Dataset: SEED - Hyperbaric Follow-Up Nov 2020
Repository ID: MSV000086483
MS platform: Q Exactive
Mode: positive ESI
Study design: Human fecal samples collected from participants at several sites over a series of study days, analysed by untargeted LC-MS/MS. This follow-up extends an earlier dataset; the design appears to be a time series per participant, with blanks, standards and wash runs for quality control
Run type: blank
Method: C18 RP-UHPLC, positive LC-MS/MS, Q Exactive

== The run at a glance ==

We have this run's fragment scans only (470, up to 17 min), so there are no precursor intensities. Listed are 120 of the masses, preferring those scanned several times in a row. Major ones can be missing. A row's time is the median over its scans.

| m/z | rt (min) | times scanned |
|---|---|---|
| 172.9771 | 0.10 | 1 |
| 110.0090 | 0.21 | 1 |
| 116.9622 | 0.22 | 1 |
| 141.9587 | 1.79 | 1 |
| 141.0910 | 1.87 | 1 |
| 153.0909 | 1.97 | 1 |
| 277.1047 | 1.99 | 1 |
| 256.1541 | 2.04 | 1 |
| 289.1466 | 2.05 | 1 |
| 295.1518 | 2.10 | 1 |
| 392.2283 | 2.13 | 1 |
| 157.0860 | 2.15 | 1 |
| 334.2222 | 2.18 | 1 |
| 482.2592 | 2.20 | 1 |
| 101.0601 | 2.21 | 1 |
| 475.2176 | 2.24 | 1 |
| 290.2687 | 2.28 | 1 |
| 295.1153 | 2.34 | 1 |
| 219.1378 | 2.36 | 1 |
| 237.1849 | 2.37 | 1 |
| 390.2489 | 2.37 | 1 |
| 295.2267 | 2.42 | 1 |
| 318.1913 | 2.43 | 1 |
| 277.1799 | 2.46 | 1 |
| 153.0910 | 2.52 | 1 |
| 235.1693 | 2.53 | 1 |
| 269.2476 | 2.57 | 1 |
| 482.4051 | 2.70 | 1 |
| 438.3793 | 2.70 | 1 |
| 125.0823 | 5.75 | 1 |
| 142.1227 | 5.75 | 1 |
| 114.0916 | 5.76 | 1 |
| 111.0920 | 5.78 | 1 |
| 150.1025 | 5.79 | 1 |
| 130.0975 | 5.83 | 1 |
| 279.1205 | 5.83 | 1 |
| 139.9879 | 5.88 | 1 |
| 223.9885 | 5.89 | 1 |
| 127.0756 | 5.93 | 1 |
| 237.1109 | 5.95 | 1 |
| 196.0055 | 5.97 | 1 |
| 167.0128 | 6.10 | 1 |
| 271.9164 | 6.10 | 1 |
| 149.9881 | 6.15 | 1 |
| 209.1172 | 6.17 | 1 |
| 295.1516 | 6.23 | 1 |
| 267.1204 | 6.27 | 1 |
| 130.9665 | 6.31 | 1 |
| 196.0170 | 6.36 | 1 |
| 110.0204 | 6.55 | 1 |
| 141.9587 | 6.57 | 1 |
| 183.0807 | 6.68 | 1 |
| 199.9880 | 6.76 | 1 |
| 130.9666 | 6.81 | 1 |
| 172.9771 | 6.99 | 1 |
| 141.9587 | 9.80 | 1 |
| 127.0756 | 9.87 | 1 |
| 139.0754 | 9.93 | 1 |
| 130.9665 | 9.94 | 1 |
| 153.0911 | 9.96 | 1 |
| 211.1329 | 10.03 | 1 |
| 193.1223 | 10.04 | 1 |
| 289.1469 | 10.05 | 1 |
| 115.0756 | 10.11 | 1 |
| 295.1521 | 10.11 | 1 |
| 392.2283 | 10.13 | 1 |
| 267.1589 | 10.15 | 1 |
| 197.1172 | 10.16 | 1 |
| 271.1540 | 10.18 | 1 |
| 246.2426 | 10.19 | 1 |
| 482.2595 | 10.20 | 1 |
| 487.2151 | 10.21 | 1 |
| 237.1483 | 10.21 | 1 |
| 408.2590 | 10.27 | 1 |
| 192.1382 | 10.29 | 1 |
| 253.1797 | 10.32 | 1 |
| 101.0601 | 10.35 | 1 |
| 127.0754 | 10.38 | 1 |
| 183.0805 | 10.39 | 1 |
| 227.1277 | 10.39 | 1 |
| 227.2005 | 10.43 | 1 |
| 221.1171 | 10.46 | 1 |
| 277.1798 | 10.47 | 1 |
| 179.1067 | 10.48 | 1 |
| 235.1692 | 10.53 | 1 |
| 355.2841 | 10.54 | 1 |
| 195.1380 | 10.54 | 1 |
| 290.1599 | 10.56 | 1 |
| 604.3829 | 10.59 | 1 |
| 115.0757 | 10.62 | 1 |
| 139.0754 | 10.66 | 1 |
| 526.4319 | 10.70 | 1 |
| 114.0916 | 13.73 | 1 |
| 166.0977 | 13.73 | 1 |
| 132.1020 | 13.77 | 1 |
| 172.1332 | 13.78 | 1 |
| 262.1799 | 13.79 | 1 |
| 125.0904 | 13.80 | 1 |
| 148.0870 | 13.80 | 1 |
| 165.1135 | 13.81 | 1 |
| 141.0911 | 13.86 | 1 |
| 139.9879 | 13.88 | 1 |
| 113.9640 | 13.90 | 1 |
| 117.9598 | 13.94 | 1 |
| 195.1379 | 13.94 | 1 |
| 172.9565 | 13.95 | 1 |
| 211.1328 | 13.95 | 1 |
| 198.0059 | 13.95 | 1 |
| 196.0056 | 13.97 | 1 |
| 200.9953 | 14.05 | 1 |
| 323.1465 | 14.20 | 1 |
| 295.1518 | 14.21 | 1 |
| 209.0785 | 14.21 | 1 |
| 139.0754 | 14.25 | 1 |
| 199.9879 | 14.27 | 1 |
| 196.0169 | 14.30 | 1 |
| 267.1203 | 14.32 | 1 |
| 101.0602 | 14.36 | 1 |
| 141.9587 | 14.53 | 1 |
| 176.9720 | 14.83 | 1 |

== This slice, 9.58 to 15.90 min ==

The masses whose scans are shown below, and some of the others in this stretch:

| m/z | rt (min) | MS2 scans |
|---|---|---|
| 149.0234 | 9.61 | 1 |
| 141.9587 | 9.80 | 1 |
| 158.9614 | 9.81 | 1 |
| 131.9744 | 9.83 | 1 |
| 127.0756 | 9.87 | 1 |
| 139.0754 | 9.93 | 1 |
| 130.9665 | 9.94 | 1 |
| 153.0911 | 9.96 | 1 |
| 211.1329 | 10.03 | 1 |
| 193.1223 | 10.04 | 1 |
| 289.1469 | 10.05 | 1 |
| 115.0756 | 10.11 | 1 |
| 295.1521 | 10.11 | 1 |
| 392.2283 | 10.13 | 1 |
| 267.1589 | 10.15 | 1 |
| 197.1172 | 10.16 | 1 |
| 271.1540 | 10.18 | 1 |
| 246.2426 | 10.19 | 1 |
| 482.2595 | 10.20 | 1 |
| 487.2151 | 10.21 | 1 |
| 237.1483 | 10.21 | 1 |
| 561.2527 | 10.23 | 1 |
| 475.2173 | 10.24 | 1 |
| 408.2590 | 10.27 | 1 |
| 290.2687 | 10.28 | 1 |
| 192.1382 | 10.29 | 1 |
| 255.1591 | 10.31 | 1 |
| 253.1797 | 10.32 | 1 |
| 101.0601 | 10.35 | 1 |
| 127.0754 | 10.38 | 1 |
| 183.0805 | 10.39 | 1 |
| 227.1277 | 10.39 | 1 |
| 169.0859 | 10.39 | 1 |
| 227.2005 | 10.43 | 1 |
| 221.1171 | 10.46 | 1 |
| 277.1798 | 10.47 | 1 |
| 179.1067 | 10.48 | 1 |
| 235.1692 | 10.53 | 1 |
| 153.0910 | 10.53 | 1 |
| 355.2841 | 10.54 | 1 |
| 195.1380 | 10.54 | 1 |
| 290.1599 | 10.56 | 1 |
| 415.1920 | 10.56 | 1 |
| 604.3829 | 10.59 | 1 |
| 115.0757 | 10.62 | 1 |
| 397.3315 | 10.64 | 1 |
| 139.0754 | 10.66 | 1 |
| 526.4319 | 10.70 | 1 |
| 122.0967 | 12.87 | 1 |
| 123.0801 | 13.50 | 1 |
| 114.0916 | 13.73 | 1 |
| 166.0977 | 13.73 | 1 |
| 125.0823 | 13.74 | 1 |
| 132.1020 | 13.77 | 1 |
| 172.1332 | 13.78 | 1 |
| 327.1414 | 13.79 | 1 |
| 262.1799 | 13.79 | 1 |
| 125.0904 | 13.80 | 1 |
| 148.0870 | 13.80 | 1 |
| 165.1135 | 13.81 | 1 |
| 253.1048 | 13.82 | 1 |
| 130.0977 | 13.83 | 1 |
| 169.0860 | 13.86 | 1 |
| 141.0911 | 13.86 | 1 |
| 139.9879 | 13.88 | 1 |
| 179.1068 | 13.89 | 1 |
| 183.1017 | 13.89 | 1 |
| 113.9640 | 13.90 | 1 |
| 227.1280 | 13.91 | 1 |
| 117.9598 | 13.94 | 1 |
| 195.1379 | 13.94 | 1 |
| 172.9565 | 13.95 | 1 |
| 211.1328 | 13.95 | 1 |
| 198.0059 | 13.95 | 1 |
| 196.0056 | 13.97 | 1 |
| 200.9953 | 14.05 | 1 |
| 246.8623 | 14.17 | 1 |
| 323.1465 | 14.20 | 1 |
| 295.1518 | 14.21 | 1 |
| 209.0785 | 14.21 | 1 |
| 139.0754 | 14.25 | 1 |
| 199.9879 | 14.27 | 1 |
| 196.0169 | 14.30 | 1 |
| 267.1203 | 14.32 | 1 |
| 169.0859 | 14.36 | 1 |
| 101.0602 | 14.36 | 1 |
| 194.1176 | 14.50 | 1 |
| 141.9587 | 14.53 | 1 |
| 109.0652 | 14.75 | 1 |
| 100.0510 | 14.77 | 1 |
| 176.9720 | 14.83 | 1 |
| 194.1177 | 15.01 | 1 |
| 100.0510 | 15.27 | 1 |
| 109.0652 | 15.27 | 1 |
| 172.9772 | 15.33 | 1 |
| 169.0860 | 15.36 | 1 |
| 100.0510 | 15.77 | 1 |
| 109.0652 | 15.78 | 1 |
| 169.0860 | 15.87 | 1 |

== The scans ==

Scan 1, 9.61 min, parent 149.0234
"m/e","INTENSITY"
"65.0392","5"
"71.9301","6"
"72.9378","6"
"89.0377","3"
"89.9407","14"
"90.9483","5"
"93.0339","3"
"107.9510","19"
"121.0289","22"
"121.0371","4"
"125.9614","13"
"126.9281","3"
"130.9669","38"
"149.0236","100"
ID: Likely inorganic or metal-containing ion.

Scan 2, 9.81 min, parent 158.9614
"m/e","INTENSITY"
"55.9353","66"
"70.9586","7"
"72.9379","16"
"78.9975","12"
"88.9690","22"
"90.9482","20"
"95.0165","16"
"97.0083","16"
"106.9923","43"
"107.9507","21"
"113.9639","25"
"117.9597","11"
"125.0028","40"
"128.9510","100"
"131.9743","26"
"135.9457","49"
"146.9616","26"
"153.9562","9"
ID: Likely salt cluster ion.

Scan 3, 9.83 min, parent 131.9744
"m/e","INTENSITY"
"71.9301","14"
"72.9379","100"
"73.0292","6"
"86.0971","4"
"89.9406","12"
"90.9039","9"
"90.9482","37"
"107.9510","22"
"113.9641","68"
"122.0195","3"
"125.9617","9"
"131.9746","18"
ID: Likely inorganic or metal-containing ion.

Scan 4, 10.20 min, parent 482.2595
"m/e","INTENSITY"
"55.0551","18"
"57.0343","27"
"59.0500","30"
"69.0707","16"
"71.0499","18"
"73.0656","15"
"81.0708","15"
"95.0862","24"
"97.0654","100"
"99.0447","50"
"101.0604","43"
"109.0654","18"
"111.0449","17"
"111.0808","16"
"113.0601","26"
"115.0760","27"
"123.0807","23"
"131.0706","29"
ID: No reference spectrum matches. Ranked ion formulas (unconfirmed): C21H40NO11+ 0.63. The first would be C21H36O11 as [M+NH4]+. Under C21H40NO11+: assigned product ions: 131.0706 C6H11O3+, 123.0807 C8H11O+, 115.0760 C6H11O2+, 113.0601 C6H9O2+, 111.0808 C7H11O+, 111.0449 C6H7O2+, 109.0654 C7H9O+, 101.0604 C5H9O2+, 99.0447 C5H7O2+, 97.0654 C6H9O+, 95.0862 C7H11+, 81.0708 C6H9+, 73.0656 C4H9O+, 71.0499 C4H7O+, 69.0707 C5H9+, 59.0500 C3H7O+, 57.0343 C3H5O+, 55.0551 C4H7+.

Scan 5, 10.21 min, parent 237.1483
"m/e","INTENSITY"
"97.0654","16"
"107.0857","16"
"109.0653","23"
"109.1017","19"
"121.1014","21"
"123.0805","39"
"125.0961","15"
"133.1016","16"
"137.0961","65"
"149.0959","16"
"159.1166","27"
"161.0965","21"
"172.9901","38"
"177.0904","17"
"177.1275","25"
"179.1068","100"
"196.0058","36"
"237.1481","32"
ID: Ion C14H21O3+, likely [M+H]+ of C14H20O3; structure open.
Peak assignments:
97.0654 C6H9O+
107.0857 C8H11+
109.0653 C7H9O+
109.1017 C8H13+
121.1014 C9H13+
123.0805 C8H11O+
125.0961 C8H13O+
133.1016 C10H13+
137.0961 C9H13O+
149.0959 C10H13O+
159.1166 C12H15+
161.0965 C11H13O+
177.1275 C12H17O+
179.1068 C11H15O2+
237.1481 C14H21O3+ (precursor)

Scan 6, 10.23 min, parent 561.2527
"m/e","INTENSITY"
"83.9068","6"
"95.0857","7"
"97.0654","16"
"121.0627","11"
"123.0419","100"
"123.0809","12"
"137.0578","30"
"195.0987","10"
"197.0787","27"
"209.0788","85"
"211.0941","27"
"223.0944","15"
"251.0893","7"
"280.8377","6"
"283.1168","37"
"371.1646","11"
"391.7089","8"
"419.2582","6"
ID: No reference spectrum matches. Formula: undetermined. Fragments with one fitting formula: 123.0809 C8H11O+, 97.0654 C6H9O+, 95.0857 C7H11+.

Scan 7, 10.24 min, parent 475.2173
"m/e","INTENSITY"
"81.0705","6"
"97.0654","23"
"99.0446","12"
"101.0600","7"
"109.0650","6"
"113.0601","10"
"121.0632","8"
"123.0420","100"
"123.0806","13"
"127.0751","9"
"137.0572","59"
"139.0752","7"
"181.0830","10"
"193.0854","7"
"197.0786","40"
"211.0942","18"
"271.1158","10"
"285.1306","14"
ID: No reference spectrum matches. Formula: undetermined. Fragments with one fitting formula: 123.0806 C8H11O+, 113.0601 C6H9O2+, 109.0650 C7H9O+, 101.0600 C5H9O2+, 99.0446 C5H7O2+, 97.0654 C6H9O+, 81.0705 C6H9+.

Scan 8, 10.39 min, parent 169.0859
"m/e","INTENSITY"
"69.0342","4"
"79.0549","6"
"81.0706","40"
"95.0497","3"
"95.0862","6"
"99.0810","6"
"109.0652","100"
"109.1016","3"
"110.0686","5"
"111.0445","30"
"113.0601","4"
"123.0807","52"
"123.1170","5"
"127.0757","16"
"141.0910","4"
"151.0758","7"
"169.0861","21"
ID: The ion is C9H13O3+.
Peak assignments:
69.0342 C4H5O+
79.0549 C6H7+
81.0706 C6H9+
95.0862 C7H11+
99.0810 C6H11O+
109.0652 C7H9O+
111.0445 C6H7O2+
123.0807 C8H11O+
127.0757 C7H11O2+
141.0910 C8H13O2+
151.0758 C9H11O2+
169.0861 C9H13O3+ (precursor)

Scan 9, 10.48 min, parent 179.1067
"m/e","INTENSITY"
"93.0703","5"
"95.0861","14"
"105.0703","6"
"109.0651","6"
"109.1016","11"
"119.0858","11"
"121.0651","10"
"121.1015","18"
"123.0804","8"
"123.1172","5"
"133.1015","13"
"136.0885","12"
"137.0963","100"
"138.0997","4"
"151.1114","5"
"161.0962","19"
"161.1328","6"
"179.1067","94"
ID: The ion is C11H15O2+. Class: Organooxygen compounds.
Peak assignments:
93.0703 C7H9+
95.0861 C7H11+
105.0703 C8H9+
109.0651 C7H9O+
109.1016 C8H13+
119.0858 C9H11+
121.0651 C8H9O+
121.1015 C9H13+
123.0804 C8H11O+
123.1172 C9H15+
133.1015 C10H13+
136.0885 C9H12O+•
137.0963 C9H13O+
151.1114 C10H15O+
161.0962 C11H13O+
179.1067 C11H15O2+ (precursor)

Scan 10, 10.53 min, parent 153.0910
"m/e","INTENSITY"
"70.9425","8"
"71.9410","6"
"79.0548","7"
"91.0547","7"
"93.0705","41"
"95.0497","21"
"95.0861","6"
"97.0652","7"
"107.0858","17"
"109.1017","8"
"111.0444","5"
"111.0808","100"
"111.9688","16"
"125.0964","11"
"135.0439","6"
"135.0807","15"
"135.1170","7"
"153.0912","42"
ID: The ion is C9H13O2+.
Peak assignments:
79.0548 C6H7+
91.0547 C7H7+
93.0705 C7H9+
95.0497 C6H7O+
95.0861 C7H11+
97.0652 C6H9O+
107.0858 C8H11+
109.1017 C8H13+
111.0444 C6H7O2+
111.0808 C7H11O+
125.0964 C8H13O+
135.0807 C9H11O+
153.0912 C9H13O2+ (precursor)

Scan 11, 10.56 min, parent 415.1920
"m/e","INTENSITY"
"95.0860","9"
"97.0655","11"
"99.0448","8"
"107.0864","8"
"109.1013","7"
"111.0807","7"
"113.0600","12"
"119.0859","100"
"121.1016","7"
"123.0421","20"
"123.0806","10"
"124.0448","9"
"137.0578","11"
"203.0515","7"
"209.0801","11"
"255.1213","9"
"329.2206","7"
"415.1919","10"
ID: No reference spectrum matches. Formula: undetermined. Fragments with one fitting formula: 123.0806 C8H11O+, 121.1016 C9H13+, 119.0859 C9H11+, 113.0600 C6H9O2+, 111.0807 C7H11O+, 109.1013 C8H13+, 99.0448 C5H7O2+, 97.0655 C6H9O+, 95.0860 C7H11+.

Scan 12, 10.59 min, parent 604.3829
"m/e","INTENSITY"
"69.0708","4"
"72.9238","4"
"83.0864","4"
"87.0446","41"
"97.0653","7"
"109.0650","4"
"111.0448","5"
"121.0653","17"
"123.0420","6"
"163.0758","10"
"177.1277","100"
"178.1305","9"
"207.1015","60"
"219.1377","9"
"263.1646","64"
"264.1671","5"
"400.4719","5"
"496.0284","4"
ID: Likely Cc1cc(CCC(=O)OCCOCCOCCOC(=O)CCc2cc(C)c(O)c(C(C)(C)C)c2)cc(C(C)(C)C)c1O (C34H50O8, [M+NH4]+). Class: Benzene and substituted derivatives.
Chance of each structure for C34H50O8 [M+NH4]+:
84% Cc1cc(CCC(=O)OCCOCCOCCOC(=O)CCc2cc(C)c(O)c(C(C)(C)C)c2)cc(C(C)(C)C)c1O
16% not listed
Peak assignments:
87.0446 C4H7O2+
97.0653 C6H9O+
111.0448 C6H7O2+
121.0653 C8H9O+
163.0758 C10H11O2+
177.1277 C12H17O+ from *Cc1cc(C)c(O)c(C(C)(C)C)c1
207.1015 C12H15O3+
219.1377 C14H19O2+ from *C(=O)CCc1cc(C)c(O)c(C(C)(C)C)c1
263.1646 C16H23O3+ from *CCOC(=O)CCc1cc(C)c(O)c(C(C)(C)C)c1

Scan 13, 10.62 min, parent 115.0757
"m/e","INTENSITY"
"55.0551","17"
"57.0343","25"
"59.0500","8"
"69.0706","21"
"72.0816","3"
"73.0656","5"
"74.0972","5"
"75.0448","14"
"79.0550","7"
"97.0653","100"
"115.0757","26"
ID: Ion C6H11O2+, likely [M+H]+ of C6H10O2; structure open.
Chance of each structure for C6H10O2 [M+H]+:
5% Hexane-2,5-dione, CC(=O)CCC(C)=O
5% 4-hydroxyhex-4-en-2-one, CC=C(O)CC(C)=O
4% 1-prop-1-en-2-yloxypropan-2-one, C=C(C)OCC(C)=O
86% not listed
Peak assignments:
55.0551 C4H7+
57.0343 C3H5O+
59.0500 C3H7O+
69.0706 C5H9+
73.0656 C4H9O+
75.0448 C3H7O2+
79.0550 C6H7+
97.0653 C6H9O+
115.0757 C6H11O2+ (precursor)

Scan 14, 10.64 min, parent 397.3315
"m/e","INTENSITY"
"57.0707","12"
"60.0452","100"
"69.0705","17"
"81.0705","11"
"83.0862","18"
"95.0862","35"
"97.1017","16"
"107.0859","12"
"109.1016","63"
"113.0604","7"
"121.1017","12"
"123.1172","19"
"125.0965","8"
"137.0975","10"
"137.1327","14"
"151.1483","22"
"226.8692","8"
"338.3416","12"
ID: Best ion formula, uncertain: C24H45O4+.
Peak assignments:
57.0707 C4H9+
69.0705 C5H9+
81.0705 C6H9+
83.0862 C6H11+
95.0862 C7H11+
97.1017 C7H13+
107.0859 C8H11+
109.1016 C8H13+
113.0604 C6H9O2+
121.1017 C9H13+
123.1172 C9H15+
125.0965 C8H13O+
137.1327 C10H17+
151.1483 C11H19+

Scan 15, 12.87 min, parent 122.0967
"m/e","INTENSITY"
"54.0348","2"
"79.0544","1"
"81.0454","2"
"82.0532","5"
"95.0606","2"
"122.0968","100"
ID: Best ion formula, uncertain: C8H12N+. A better scan would help confirm this.

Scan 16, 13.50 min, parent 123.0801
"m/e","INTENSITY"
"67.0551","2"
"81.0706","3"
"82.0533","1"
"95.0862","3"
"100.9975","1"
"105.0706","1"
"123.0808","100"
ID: The ion is C8H11O+.
Peak assignments:
67.0551 C5H7+
81.0706 C6H9+
95.0862 C7H11+
105.0706 C8H9+
123.0808 C8H11O+ (precursor)

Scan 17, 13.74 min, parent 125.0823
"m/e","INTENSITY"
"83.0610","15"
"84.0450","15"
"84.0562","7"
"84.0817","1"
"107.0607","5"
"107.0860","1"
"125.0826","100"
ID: Best ion formula, uncertain: C5H9N4+.
Peak assignments:
83.0610 C4H7N2+
84.0562 C3H6N3+
125.0826 C5H9N4+ (precursor)

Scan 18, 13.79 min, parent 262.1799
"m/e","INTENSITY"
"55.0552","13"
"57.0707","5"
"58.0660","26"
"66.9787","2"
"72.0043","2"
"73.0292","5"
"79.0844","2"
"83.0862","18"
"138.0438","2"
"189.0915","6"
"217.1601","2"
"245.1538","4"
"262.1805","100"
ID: [M+H]+ of C16H23NO2; best candidate, uncertain: Hexylcaine, CC(CNC1CCCCC1)OC(=O)c1ccccc1.
Chance of each structure for C16H23NO2 [M+H]+:
57% Hexylcaine, CC(CNC1CCCCC1)OC(=O)c1ccccc1
43% not listed
Peak assignments:
55.0552 C4H7+
57.0707 C4H9+
58.0660 C3H8N+
73.0292 C3H5O2+
83.0862 C6H11+
189.0915 C12H13O2+
217.1601 C15H21O+
245.1538 C16H21O2+
262.1805 C16H24NO2+ (precursor)

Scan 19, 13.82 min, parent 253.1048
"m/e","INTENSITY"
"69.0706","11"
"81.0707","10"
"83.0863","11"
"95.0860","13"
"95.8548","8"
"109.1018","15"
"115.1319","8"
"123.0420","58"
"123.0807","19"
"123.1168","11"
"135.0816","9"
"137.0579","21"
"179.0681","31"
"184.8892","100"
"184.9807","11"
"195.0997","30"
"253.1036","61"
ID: Ion C11H18NaO5+, likely [M+Na]+ of C11H18O5; structure open.
Peak assignments:
69.0706 C5H9+
81.0707 C6H9+
83.0863 C6H11+
95.0860 C7H11+
109.1018 C8H13+
123.0420 C5H8NaO2+
123.0807 C8H11O+
123.1168 C9H15+
135.0816 C9H11O+
137.0579 C6H10NaO2+
179.0681 C8H12NaO3+
195.0997 C9H16NaO3+
253.1036 C11H18NaO5+ (precursor)

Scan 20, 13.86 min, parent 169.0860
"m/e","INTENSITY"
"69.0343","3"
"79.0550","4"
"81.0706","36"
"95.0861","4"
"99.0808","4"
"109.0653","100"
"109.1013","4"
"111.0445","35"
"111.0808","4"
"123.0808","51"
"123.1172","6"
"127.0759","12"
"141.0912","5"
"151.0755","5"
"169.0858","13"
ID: The ion is C9H13O3+.
Peak assignments:
79.0550 C6H7+
81.0706 C6H9+
109.0653 C7H9O+
111.0445 C6H7O2+
111.0808 C7H11O+
123.0808 C8H11O+
127.0759 C7H11O2+
141.0912 C8H13O2+
151.0755 C9H11O2+
169.0858 C9H13O3+ (precursor)

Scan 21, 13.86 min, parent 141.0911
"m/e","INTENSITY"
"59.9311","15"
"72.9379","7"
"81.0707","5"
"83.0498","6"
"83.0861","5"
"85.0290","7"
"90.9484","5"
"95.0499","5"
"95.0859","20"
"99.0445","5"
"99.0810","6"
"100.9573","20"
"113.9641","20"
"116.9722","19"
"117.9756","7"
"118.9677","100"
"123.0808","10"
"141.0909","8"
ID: Ion C8H13O2+, likely [M+H]+ of C8H12O2; structure open. Much of the strong signal is not assigned to this ion.

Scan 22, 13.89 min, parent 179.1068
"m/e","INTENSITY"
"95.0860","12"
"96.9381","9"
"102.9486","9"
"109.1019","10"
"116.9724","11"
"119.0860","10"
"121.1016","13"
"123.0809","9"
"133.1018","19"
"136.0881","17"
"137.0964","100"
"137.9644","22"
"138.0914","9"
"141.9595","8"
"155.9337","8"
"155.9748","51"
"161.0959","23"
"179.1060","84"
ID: Ion C11H15O2+, likely [M+H]+ of C11H14O2; structure open.
Peak assignments:
95.0860 C7H11+
109.1019 C8H13+
119.0860 C9H11+
121.1016 C9H13+
123.0809 C8H11O+
133.1018 C10H13+
136.0881 C9H12O+•
137.0964 C9H13O+
161.0959 C11H13O+
179.1060 C11H15O2+ (precursor)

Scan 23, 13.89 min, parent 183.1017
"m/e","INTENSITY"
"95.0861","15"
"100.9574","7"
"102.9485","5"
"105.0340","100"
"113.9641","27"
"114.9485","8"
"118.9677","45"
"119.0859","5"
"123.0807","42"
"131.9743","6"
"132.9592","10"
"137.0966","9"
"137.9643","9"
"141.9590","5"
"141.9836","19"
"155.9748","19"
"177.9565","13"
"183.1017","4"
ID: Best ion formula, uncertain: C10H15O3+. The call may need more than this one scan.
Peak assignments:
95.0861 C7H11+
105.0340 C7H5O+
119.0859 C9H11+
123.0807 C8H11O+
137.0966 C9H13O+
183.1017 C10H15O3+ (precursor)

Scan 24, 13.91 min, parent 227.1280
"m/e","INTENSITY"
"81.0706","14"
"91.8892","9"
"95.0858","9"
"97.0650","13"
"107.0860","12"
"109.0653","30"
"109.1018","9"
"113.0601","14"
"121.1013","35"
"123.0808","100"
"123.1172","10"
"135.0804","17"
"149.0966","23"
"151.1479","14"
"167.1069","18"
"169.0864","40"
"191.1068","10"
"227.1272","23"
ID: Ion C12H19O4+, likely [M+H]+ of C12H18O4; structure open.
Peak assignments:
81.0706 C6H9+
95.0858 C7H11+
97.0650 C6H9O+
107.0860 C8H11+
109.0653 C7H9O+
109.1018 C8H13+
113.0601 C6H9O2+
121.1013 C9H13+
123.0808 C8H11O+
123.1172 C9H15+
135.0804 C9H11O+
149.0966 C10H13O+
167.1069 C10H15O2+
169.0864 C9H13O3+
191.1068 C12H15O2+
227.1272 C12H19O4+ (precursor)

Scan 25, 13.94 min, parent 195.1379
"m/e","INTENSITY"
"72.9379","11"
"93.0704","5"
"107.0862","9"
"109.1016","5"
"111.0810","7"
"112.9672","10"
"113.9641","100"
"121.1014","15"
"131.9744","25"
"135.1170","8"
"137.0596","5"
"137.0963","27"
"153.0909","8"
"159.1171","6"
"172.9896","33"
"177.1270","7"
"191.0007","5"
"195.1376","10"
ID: Ion C12H19O2+, likely [M+H]+ of C12H18O2; structure open. Much of the strong signal is not assigned to this ion.

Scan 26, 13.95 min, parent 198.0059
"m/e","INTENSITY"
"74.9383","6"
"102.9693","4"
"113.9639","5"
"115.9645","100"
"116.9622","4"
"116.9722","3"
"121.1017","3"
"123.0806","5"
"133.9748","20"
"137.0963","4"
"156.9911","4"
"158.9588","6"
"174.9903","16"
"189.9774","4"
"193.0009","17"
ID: Likely inorganic or metal-containing ion.

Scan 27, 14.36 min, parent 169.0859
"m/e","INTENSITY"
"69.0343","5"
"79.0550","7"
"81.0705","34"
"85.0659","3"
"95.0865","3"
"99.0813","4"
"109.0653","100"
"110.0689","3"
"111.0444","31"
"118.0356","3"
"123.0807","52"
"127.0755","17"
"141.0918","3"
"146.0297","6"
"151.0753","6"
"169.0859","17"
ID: The ion is C9H13O3+.
Peak assignments:
69.0343 C4H5O+
79.0550 C6H7+
81.0705 C6H9+
99.0813 C6H11O+
109.0653 C7H9O+
111.0444 C6H7O2+
123.0807 C8H11O+
127.0755 C7H11O2+
151.0753 C9H11O2+
169.0859 C9H13O3+ (precursor)

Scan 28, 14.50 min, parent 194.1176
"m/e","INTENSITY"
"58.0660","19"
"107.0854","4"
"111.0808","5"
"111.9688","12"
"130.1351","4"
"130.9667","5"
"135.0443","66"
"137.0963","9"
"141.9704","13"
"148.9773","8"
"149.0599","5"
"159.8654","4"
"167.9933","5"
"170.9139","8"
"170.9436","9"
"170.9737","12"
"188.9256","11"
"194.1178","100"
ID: Ion C11H16NO2+, likely [M+H]+ of C11H15NO2; structure open.
Chance of each structure for C11H15NO2 [M+H]+:
8% 1,3-Benzodioxolylbutanamine, CCC(N)Cc1ccc2c(c1)OCO2
4% CNC(C)Cc1cccc(C(=O)O)c1 (in silico)
88% not listed
Peak assignments:
58.0660 C3H8N+
107.0854 C8H11+
111.0808 C7H11O+
135.0443 C8H7O2+
137.0963 C9H13O+
149.0599 C9H9O2+
194.1178 C11H16NO2+ (precursor)

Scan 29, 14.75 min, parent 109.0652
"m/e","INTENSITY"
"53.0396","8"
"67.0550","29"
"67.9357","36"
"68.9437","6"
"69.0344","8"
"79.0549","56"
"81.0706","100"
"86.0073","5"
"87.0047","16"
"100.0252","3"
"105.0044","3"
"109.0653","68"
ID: The ion is C7H9O+.
Peak assignments:
53.0396 C4H5+
67.0550 C5H7+
69.0344 C4H5O+
79.0549 C6H7+
81.0706 C6H9+
109.0653 C7H9O+ (precursor)

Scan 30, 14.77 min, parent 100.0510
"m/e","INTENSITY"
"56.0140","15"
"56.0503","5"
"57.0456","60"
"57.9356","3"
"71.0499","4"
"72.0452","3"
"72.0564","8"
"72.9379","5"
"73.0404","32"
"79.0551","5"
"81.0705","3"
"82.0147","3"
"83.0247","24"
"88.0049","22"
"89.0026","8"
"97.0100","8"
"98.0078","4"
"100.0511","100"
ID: Ion C3H6N3O+, likely [M+H]+ of C3H5N3O; structure open.
Peak assignments:
56.0140 C2H2NO+
57.0456 C2H5N2+
73.0404 C2H5N2O+
83.0247 C3H3N2O+
100.0511 C3H6N3O+ (precursor)

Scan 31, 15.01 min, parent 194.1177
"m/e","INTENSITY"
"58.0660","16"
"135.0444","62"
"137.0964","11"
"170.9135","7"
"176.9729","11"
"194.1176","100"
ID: Ion C11H16NO2+, likely [M+H]+ of C11H15NO2; structure open.
Chance of each structure for C11H15NO2 [M+H]+:
9% 1,3-Benzodioxolylbutanamine, CCC(N)Cc1ccc2c(c1)OCO2
5% CNC(C)Cc1cccc(C(=O)O)c1 (in silico)
86% not listed
Peak assignments:
58.0660 C3H8N+
135.0444 C8H7O2+
137.0964 C9H13O+
194.1176 C11H16NO2+ (precursor)

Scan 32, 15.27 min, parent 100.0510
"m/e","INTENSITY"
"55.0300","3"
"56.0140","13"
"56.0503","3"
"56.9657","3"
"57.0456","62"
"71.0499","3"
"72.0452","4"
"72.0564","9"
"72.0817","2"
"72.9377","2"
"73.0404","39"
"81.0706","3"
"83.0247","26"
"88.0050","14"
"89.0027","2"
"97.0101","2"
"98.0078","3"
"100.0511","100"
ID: Ion C3H6N3O+, likely [M+H]+ of C3H5N3O; structure open.
Peak assignments:
55.0300 C2H3N2+
56.0140 C2H2NO+
57.0456 C2H5N2+
73.0404 C2H5N2O+
83.0247 C3H3N2O+
100.0511 C3H6N3O+ (precursor)

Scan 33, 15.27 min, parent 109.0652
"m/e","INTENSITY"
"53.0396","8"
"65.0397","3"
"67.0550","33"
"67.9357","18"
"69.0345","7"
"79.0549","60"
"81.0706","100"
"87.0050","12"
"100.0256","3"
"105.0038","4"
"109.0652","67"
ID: The ion is C7H9O+.
Peak assignments:
53.0396 C4H5+
67.0550 C5H7+
69.0345 C4H5O+
79.0549 C6H7+
81.0706 C6H9+
109.0652 C7H9O+ (precursor)

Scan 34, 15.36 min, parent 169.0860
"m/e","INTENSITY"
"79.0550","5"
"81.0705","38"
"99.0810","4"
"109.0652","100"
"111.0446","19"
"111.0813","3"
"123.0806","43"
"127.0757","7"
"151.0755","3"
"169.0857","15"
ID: Ion C9H13O3+, likely [M+H]+ of C9H12O3; structure open.
Chance of each structure for C9H12O3 [M+H]+:
23% 3-methyl-2-(3-oxobutyl)-2H-furan-5-one, CC(=O)CCC1OC(=O)C=C1C
10% 3,5-dimethyl-5-(2-oxopropyl)furan-2-one, CC(=O)CC1(C)C=C(C)C(=O)O1
5% CC(=O)CCC1=C(C)COC1=O (in silico)
62% not listed
Peak assignments:
79.0550 C6H7+
81.0705 C6H9+
99.0810 C6H11O+
109.0652 C7H9O+
111.0446 C6H7O2+
123.0806 C8H11O+
127.0757 C7H11O2+
169.0857 C9H13O3+ (precursor)

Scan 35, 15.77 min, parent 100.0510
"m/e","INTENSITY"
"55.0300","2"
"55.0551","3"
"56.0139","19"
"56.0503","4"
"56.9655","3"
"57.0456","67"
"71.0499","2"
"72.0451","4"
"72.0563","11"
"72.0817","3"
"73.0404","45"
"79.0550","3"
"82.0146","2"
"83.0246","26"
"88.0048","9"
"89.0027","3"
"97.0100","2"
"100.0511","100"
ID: Ion C3H6N3O+, likely [M+H]+ of C3H5N3O; structure open.
Peak assignments:
56.0139 C2H2NO+
57.0456 C2H5N2+
73.0404 C2H5N2O+
83.0246 C3H3N2O+
100.0511 C3H6N3O+ (precursor)

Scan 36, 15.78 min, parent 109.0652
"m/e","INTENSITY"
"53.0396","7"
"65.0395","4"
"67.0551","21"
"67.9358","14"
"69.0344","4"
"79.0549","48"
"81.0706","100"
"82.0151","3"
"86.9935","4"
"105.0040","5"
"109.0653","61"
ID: The ion is C7H9O+.
Peak assignments:
53.0396 C4H5+
67.0551 C5H7+
69.0344 C4H5O+
79.0549 C6H7+
81.0706 C6H9+
109.0653 C7H9O+ (precursor)

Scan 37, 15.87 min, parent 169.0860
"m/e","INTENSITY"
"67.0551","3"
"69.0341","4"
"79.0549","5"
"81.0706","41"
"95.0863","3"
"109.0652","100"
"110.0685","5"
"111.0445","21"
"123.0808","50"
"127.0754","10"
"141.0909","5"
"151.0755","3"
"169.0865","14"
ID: Ion C9H13O3+, likely [M+H]+ of C9H12O3; structure open.
Chance of each structure for C9H12O3 [M+H]+:
14% 3-methyl-2-(3-oxobutyl)-2H-furan-5-one, CC(=O)CCC1OC(=O)C=C1C
14% 3,5-dimethyl-5-(2-oxopropyl)furan-2-one, CC(=O)CC1(C)C=C(C)C(=O)O1
5% CC(=O)CCC1=C(C)COC1=O (in silico)
67% not listed
Peak assignments:
79.0549 C6H7+
81.0706 C6H9+
109.0652 C7H9O+
111.0445 C6H7O2+
123.0808 C8H11O+
127.0754 C7H11O2+
141.0909 C8H13O2+
169.0865 C9H13O3+ (precursor)

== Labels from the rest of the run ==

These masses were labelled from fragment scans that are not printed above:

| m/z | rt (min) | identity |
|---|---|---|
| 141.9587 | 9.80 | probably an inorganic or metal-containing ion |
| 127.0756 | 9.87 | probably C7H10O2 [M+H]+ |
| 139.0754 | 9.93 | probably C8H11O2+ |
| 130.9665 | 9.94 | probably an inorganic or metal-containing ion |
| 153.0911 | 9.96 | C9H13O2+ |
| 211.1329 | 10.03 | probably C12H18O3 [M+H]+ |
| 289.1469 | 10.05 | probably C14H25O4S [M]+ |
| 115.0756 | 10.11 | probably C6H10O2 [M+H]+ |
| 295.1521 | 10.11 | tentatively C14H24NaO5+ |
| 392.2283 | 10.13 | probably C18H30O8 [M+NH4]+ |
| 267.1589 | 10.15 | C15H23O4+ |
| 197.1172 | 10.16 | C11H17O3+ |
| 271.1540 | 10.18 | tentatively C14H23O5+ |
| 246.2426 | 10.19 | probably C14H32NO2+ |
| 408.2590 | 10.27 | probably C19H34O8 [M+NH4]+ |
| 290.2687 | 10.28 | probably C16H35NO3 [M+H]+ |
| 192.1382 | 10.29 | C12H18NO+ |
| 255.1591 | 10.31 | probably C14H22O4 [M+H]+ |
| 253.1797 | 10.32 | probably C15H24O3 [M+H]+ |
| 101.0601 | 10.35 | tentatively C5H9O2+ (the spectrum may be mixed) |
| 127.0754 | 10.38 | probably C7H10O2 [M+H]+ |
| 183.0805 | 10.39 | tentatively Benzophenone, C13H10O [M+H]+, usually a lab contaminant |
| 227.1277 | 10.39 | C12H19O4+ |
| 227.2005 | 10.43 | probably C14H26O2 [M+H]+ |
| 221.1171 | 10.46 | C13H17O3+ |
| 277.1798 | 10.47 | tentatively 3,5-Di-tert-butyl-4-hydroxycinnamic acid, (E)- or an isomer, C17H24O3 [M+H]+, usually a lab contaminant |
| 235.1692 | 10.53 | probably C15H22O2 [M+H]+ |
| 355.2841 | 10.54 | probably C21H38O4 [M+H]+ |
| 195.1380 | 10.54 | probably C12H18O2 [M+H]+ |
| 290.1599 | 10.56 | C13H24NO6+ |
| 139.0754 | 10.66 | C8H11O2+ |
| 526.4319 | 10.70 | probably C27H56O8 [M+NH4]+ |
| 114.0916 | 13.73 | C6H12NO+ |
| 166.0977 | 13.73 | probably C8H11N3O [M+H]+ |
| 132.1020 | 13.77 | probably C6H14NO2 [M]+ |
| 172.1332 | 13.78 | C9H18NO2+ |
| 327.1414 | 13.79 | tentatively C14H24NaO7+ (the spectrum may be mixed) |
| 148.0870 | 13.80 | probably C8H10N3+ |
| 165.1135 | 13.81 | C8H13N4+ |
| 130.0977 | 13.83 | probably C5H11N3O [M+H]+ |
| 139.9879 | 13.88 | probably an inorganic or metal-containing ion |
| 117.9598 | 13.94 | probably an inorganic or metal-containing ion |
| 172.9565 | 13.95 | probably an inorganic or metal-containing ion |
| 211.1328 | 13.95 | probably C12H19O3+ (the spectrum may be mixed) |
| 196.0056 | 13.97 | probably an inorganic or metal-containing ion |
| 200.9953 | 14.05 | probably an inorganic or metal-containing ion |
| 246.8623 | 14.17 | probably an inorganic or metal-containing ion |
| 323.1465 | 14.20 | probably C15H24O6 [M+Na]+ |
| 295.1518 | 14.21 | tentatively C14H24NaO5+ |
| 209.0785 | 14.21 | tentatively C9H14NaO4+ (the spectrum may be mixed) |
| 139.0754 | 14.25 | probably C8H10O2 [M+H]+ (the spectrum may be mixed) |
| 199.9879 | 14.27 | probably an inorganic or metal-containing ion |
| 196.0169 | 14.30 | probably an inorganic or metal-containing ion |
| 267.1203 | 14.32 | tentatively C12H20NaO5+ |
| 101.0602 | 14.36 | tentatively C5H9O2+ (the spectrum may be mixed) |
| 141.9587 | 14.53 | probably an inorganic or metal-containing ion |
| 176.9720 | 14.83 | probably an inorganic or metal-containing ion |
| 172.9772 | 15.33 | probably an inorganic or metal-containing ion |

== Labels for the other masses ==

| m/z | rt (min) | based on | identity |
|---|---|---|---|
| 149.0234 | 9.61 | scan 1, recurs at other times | probably an inorganic or metal-containing ion (perhaps background, or a peak's tail) |
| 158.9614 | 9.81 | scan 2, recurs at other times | probably a salt cluster ion (perhaps background, or a peak's tail) |
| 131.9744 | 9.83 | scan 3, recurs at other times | probably an inorganic or metal-containing ion (perhaps background, or a peak's tail) |
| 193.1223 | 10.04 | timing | probably [M+H-H2O]+ of the molecule that gives 211.1329 (C12H18O3) |
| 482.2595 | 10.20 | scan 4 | unknown |
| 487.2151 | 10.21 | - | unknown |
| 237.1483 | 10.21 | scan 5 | probably C14H20O3 [M+H]+ |
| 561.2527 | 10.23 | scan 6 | unknown |
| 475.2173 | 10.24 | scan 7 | unknown |
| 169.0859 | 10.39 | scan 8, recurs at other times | C9H13O3+ (perhaps background, or a peak's tail) |
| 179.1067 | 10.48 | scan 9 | C11H15O2+ |
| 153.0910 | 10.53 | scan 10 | C9H13O2+ |
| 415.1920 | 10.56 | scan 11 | unknown |
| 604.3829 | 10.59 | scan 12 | likely Cc1cc(CCC(=O)OCCOCCOCCOC(=O)CCc2cc(C)c(O)c(C(C)(C)C)c2)cc(C(C)(C)C)c1O, C34H50O8 [M+NH4]+, usually a lab contaminant |
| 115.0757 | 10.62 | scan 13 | probably C6H10O2 [M+H]+ |
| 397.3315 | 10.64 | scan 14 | tentatively C24H45O4+ |
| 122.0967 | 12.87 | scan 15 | tentatively C8H12N+ |
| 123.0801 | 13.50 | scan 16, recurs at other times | C8H11O+ (perhaps background, or a peak's tail) |
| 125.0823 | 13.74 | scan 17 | tentatively C5H9N4+ |
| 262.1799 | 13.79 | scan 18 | tentatively Hexylcaine, C16H23NO2 [M+H]+ |
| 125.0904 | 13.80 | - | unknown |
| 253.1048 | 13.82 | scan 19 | probably C11H18O5 [M+Na]+ |
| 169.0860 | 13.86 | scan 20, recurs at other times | C9H13O3+ (perhaps background, or a peak's tail) |
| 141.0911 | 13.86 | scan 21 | probably C8H12O2 [M+H]+ (the spectrum may be mixed) |
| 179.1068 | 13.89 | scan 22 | probably C11H14O2 [M+H]+ |
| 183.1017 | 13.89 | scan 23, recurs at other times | tentatively C10H15O3+ (perhaps background, or a peak's tail) |
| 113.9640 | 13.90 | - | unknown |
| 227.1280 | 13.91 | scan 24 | probably C12H18O4 [M+H]+ |
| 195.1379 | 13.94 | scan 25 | probably C12H18O2 [M+H]+ (the spectrum may be mixed) |
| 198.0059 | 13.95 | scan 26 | probably an inorganic or metal-containing ion |
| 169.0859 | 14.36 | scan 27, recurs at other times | C9H13O3+ (perhaps background, or a peak's tail) |
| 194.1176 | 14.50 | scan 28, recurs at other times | probably C11H15NO2 [M+H]+ (perhaps background, or a peak's tail) |
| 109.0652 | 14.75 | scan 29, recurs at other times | C7H9O+ (perhaps background, or a peak's tail) |
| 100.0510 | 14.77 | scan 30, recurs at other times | probably C3H5N3O [M+H]+ (perhaps background, or a peak's tail) |
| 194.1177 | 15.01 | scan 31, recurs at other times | probably C11H15NO2 [M+H]+ (perhaps background, or a peak's tail) |
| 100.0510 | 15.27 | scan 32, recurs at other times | probably C3H5N3O [M+H]+ (perhaps background, or a peak's tail) |
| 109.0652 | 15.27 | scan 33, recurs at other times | C7H9O+ (perhaps background, or a peak's tail) |
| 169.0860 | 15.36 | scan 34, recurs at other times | probably C9H12O3 [M+H]+ (perhaps background, or a peak's tail) |
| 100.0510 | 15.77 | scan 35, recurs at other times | probably C3H5N3O [M+H]+ (perhaps background, or a peak's tail) |
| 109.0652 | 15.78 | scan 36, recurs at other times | C7H9O+ (perhaps background, or a peak's tail) |
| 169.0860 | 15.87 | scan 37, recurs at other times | probably C9H12O3 [M+H]+ (perhaps background, or a peak's tail) |

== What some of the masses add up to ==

- At 10.03 min, 2 masses probably come from one molecule, C12H18O3: 211.1329 [M+H]+ and 193.1223 [M+H-H2O]+.